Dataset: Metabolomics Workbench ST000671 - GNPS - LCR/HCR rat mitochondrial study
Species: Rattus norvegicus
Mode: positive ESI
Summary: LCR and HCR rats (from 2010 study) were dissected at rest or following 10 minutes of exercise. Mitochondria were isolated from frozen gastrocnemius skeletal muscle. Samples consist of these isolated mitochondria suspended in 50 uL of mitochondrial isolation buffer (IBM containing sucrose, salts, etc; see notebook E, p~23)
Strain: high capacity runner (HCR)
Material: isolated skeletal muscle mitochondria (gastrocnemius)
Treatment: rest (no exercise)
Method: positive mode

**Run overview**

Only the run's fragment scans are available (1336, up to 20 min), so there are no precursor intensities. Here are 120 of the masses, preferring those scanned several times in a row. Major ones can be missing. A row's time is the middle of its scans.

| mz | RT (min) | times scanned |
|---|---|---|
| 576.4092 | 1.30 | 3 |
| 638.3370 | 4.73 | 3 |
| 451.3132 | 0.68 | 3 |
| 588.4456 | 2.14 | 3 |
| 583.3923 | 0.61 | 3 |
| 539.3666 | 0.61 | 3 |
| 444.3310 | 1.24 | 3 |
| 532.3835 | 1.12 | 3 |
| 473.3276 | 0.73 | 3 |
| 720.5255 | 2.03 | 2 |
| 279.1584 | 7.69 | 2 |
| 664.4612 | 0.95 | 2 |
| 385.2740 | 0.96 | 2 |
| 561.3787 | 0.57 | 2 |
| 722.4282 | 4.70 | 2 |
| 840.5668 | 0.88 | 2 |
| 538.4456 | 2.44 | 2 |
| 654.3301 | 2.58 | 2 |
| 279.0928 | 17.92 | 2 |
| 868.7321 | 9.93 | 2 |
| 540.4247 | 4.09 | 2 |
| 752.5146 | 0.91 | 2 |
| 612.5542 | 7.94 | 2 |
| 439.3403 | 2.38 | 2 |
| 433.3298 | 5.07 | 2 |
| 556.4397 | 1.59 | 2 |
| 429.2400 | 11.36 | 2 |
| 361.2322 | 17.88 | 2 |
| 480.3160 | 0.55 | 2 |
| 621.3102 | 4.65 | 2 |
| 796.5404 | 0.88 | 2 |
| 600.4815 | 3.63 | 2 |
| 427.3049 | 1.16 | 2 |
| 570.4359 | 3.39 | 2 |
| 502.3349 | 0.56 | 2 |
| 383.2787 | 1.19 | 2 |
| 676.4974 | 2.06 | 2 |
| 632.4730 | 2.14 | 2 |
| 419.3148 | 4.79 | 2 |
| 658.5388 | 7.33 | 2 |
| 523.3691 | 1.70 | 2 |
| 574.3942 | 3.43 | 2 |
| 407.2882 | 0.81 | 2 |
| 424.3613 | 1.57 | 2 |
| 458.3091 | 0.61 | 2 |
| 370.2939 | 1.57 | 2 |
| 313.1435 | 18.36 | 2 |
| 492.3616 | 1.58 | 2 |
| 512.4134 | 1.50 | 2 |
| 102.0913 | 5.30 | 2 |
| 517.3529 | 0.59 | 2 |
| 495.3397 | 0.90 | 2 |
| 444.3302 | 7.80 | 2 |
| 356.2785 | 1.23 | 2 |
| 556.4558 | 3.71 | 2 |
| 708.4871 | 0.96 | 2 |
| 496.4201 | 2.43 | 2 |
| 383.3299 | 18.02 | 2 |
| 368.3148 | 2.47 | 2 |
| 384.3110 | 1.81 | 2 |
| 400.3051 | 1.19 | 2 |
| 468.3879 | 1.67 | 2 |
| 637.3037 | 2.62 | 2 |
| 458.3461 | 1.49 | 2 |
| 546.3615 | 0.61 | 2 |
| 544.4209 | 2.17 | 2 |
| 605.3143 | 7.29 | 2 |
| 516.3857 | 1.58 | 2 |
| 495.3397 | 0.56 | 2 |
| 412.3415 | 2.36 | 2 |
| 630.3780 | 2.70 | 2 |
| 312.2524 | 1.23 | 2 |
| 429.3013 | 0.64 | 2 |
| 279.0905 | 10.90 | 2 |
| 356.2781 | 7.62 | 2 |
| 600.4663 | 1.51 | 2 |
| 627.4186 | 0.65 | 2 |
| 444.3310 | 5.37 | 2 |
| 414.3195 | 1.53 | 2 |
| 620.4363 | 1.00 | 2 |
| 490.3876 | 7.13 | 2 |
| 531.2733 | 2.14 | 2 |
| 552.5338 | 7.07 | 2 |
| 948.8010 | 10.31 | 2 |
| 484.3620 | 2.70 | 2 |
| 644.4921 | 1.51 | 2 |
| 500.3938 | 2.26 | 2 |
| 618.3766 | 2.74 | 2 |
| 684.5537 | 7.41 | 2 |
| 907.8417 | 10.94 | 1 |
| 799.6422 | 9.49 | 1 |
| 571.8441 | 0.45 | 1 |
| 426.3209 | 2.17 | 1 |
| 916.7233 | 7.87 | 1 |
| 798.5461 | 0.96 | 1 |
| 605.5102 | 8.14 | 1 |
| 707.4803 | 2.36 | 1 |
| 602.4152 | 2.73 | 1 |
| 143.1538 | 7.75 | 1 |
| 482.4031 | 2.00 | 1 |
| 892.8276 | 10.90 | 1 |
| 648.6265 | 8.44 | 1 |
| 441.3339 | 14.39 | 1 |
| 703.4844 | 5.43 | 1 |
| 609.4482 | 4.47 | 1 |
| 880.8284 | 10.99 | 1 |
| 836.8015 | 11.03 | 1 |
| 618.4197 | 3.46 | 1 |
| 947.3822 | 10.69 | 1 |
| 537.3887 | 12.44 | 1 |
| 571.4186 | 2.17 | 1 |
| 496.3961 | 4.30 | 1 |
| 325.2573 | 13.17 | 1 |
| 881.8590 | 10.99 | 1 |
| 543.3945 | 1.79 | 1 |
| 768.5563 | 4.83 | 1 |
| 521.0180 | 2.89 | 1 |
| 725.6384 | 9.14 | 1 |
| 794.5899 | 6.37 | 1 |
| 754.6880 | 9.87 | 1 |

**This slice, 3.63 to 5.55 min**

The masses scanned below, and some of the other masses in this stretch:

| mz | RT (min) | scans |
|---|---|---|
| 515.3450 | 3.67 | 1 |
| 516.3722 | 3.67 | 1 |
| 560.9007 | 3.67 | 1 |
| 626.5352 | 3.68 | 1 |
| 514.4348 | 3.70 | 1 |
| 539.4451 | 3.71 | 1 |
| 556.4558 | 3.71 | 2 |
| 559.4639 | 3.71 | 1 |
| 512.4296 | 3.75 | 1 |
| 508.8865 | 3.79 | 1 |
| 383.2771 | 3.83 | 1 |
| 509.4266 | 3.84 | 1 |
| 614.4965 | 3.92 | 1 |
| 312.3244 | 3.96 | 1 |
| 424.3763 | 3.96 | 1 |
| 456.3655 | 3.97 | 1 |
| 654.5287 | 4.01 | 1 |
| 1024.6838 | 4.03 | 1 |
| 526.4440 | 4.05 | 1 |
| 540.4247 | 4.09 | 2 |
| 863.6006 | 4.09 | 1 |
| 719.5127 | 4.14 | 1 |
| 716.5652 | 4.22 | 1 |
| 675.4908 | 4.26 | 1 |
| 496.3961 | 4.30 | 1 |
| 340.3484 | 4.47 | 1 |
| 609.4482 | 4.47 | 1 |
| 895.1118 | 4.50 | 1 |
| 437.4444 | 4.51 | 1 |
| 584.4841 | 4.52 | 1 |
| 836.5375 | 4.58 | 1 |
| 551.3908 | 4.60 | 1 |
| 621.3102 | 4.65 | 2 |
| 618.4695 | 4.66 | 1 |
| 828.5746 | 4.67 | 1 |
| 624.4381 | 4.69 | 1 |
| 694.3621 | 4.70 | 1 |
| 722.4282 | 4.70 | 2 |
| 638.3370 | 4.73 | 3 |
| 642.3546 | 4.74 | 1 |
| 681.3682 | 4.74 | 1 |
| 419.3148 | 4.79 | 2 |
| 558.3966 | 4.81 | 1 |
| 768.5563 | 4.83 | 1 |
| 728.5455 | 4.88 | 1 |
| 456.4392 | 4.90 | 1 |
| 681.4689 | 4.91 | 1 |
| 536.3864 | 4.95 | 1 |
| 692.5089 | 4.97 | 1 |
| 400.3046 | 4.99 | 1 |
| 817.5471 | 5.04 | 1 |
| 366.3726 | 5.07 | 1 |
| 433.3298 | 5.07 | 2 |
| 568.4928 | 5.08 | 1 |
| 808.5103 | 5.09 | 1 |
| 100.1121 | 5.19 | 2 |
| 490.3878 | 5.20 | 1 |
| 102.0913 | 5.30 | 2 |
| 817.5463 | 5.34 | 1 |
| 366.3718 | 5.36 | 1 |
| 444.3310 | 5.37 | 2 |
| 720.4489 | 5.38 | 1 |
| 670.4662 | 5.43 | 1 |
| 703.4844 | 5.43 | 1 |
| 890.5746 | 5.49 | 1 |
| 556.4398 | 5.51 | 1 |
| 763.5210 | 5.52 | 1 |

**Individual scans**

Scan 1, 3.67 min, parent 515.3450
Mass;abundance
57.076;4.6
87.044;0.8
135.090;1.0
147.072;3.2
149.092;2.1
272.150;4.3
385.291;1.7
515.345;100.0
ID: By mass alone: 149.092 C5H13N2O3+, 87.044 C4H7O2+.

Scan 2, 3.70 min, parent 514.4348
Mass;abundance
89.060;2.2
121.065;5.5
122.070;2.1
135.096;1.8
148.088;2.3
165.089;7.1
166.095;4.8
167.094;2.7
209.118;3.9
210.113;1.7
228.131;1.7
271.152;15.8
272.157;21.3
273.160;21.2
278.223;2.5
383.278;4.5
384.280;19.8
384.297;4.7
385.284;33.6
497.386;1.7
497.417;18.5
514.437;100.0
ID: Formula candidates: C32H56N3O2+ 0.14. By mass alone: 89.060 C4H9O2+.

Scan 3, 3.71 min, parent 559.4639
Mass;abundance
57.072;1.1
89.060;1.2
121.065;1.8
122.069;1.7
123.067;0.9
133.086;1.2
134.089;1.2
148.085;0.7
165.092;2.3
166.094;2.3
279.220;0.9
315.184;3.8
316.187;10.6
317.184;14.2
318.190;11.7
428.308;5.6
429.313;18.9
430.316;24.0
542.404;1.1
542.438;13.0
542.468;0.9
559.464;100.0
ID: Neutral losses: NH3 to 542.438. By mass alone: 133.086 C6H13O3+, 89.060 C4H9O2+.

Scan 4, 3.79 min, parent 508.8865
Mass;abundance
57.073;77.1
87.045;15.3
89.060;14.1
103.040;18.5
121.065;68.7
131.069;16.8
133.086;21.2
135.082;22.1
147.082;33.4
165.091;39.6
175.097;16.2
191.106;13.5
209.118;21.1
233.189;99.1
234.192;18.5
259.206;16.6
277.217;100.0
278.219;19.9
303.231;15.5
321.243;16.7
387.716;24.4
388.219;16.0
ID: By mass alone: 133.086 C6H13O3+, 121.065 C8H9O+, 89.060 C4H9O2+.

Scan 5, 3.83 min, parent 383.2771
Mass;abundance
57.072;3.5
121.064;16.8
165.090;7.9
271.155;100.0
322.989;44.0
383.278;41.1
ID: Best ion formula, uncertain: C22H39O5+.

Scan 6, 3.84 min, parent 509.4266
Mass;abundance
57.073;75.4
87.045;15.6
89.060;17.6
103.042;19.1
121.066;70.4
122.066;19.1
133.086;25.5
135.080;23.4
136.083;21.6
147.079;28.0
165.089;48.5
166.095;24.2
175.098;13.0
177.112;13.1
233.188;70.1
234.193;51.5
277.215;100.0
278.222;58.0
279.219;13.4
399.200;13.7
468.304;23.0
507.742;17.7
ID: By mass alone: 133.086 C6H13O3+, 121.066 C8H9O+, 89.060 C4H9O2+.

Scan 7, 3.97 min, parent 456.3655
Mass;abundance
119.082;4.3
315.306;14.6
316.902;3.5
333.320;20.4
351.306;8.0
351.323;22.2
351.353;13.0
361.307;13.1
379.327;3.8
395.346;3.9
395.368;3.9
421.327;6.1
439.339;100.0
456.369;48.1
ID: Formula candidates: C30H50NS+ 0.24. Neutral losses: NH3 to 439.339.

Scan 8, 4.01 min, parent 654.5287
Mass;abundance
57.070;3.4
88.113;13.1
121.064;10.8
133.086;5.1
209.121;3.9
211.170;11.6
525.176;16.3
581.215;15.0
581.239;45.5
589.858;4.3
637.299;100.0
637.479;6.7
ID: Best ion formula, uncertain: C38H72NO7+. This ion alone may not settle the call.

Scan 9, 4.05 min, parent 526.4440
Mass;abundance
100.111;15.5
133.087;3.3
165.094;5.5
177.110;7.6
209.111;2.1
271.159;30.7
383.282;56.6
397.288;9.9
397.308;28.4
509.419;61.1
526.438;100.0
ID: Neutral losses: NH3 to 509.419. By mass alone: 133.087 C6H13O3+, 100.111 C6H14N+.

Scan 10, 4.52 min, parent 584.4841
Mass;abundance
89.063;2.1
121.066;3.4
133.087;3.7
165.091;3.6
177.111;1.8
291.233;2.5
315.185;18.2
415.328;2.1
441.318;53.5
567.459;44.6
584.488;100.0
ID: Formula candidates: C32H67NNaO6+ 0.13. Neutral losses: NH3 to 567.459. By mass alone: 121.066 C8H9O+.

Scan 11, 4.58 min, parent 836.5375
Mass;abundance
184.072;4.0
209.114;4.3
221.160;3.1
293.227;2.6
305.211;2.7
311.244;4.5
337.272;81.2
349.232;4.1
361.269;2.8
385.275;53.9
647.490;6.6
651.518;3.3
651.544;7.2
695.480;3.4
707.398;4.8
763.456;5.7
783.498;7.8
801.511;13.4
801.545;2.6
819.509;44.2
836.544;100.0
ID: Ion formula C46H79NO10P+; adduct and structure open.

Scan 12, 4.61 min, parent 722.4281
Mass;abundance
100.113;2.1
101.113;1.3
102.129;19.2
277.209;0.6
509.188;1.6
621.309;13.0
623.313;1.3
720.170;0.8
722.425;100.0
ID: Formula candidates: C39H66NO7P2+ 0.13. By mass alone: 102.129 C6H16N+, 100.113 C6H14N+.

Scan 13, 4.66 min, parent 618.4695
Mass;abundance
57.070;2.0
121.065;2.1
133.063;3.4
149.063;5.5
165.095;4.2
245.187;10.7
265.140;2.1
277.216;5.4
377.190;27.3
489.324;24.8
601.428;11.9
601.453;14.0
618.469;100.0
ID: By mass alone: 121.065 C8H9O+, 57.070 C4H9+.

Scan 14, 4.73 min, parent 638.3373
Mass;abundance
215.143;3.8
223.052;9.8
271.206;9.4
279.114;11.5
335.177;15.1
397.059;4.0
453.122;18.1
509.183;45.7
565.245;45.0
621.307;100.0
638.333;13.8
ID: Best ion formula, uncertain: C33H54NO7P2+.

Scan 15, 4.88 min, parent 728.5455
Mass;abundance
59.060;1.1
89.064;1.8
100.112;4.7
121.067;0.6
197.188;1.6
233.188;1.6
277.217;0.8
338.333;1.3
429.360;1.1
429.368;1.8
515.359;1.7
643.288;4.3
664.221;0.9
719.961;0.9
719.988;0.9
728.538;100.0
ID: By mass alone: 100.112 C6H14N+, 59.060 C2H7N2+.

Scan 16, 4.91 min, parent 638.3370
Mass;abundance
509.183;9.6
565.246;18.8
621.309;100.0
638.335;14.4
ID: Best ion formula, uncertain: C33H54NO7P2+.
Ranked candidates for C33H50O7P2 [M+NH4]+: CC(C)(C)c1ccc(OP2OCC3(CO2)COP(=O)(Oc2ccc(C(C)(C)C)cc2C(C)(C)C)OC3)c(C(C)(C)C)c1: 39%; something else: 61%

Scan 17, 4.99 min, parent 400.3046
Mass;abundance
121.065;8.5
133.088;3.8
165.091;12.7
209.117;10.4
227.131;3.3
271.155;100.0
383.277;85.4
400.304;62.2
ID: Tentatively Triton X-45(n=4), CC(C)(C)CC(C)(C)c1ccc(OCCOCCOCCOCCO)cc1 or a related isomer (C22H38O5, [M+NH4]+).
Ranked candidates for C22H38O5 [M+NH4]+: Triton X-45(n=4), CC(C)(C)CC(C)(C)c1ccc(OCCOCCOCCOCCO)cc1: 40%; CCCCCC(C)(C)c1ccc(OCCOCCOCCOCCO)cc1: 3%; something else: 57%

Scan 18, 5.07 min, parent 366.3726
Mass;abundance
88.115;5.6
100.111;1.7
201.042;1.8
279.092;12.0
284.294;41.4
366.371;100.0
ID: Tentatively N-cyclohexyloctadecanamide, CCCCCCCCCCCCCCCCCC(=O)NC1CCCCC1 or a related isomer (C24H47NO, [M+H]+).

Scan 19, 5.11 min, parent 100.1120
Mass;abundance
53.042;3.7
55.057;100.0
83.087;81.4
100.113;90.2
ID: Ion formula C6H14N+; adduct and structure open.

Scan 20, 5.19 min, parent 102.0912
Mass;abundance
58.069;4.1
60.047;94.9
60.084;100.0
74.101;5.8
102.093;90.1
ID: Best ion formula, uncertain: C5H12NO+.

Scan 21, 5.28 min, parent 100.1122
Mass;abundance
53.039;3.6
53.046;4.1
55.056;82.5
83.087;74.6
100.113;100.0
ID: Ion formula C6H14N+; adduct and structure open.

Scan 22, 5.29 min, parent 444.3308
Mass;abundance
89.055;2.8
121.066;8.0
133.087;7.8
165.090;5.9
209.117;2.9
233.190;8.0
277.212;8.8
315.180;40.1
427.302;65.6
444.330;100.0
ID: Ion formula C24H46NO6+; adduct and structure open. A better scan would help confirm this.

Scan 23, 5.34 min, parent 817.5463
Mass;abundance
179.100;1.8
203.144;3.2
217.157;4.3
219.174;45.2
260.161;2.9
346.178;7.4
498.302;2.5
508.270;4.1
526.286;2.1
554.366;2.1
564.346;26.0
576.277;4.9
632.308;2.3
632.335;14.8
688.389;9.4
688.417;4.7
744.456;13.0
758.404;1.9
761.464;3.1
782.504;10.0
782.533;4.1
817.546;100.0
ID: Likely formula C48H69N3O7 ([M+NH4]+, ion C48H73N4O7+). Likely class: Benzene and substituted derivatives.
Ranked candidates for C48H69N3O7 [M+NH4]+: CC(C)(C)c1cc(Cn2c(=O)n(Cc3cc(C(C)(C)C)c(O)c(C(C)(C)C)c3)c(=O)n(C(O)c3cc(C(C)(C)C)c(O)c(C(C)(C)C)c3)c2=O)cc(C(C)(C)C)c1O (in silico): 12%; CC(C)(C)c1cc(Cn2c(=O)n(Cc3cc(C(C)(C)C)c(O)c(C(C)(C)C)c3)c(=O)n(Cc3cc(C(C)(C)C)c(O)c(C(C)(C)CO)c3)c2=O)cc(C(C)(C)C)c1O (in silico): 4%; something else: 84%

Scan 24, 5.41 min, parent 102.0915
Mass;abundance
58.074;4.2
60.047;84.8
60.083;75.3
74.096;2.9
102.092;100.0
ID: Best ion formula, uncertain: C5H12NO+.

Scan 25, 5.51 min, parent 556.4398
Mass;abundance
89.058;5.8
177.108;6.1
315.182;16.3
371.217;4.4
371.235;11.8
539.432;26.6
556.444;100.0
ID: Likely formula C28H58O9 ([M+NH4]+, ion C28H62NO9+).

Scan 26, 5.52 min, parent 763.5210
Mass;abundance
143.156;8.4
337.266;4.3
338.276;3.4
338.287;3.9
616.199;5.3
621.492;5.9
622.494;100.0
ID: Likely formula C39H72NO10P ([M+NH4]+, ion C39H76N2O10P+).

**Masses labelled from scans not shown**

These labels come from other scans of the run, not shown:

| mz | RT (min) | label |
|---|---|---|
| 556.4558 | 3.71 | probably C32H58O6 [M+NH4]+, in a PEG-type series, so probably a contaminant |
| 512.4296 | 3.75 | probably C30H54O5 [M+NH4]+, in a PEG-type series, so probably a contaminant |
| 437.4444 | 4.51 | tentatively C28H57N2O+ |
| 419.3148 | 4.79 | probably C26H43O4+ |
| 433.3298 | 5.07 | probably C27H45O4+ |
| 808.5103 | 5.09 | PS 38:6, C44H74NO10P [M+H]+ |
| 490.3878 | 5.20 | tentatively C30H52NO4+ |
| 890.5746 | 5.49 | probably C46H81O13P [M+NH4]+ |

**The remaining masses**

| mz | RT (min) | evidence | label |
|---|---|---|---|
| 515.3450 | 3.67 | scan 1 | no label |
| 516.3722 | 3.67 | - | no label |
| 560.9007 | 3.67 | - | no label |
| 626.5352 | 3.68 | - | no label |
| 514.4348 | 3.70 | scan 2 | no label |
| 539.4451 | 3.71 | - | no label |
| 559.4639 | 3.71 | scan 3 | no label |
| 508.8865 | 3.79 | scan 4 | no label |
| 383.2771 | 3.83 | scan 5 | tentatively C22H39O5+ |
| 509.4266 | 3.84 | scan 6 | no label |
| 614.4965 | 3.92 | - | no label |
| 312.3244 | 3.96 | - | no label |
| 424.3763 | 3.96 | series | likely an ethoxylated polymer, in a series 44.026 Da apart in neutral mass |
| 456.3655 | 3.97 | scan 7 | no label |
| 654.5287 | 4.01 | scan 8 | tentatively C38H72NO7+ |
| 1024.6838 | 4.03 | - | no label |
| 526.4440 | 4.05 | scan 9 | no label |
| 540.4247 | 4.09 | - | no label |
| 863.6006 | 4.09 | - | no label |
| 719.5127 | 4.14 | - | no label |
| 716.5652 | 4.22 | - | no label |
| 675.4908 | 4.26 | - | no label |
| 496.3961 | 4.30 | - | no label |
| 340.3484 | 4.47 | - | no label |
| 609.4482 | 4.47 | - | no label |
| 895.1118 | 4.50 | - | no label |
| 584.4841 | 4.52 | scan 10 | no label |
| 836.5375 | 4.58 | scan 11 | probably C46H79NO10P+ |
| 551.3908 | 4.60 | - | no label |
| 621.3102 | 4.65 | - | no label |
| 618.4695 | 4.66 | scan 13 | no label |
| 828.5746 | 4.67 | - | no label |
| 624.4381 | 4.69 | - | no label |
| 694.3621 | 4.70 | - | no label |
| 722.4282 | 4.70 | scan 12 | no label |
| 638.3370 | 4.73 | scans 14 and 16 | tentatively C33H54NO7P2+ |
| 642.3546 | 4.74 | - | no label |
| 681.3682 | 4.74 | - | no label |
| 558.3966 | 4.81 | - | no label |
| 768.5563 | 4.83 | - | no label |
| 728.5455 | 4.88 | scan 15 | no label |
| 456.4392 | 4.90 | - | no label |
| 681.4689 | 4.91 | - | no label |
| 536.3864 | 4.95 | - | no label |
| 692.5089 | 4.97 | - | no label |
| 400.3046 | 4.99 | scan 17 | tentatively Triton X-45(n=4) or an isomer, C22H38O5 [M+NH4]+, usually a lab contaminant |
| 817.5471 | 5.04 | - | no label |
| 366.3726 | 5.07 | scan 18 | tentatively N-cyclohexyloctadecanamide or an isomer, C24H47NO [M+H]+, usually a lab contaminant |
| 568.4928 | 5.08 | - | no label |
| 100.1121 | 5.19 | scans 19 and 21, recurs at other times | probably C6H14N+ (perhaps background, or a peak's tail) |
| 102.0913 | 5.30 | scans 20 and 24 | tentatively C5H12NO+ |
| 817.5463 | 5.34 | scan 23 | probably C48H69N3O7 [M+NH4]+ |
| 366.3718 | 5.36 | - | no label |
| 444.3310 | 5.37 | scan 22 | probably C24H46NO6+ |
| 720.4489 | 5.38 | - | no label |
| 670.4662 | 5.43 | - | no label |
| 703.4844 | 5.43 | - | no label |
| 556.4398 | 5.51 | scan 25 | probably C28H58O9 [M+NH4]+ |
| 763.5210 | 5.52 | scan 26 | probably C39H72NO10P [M+NH4]+ |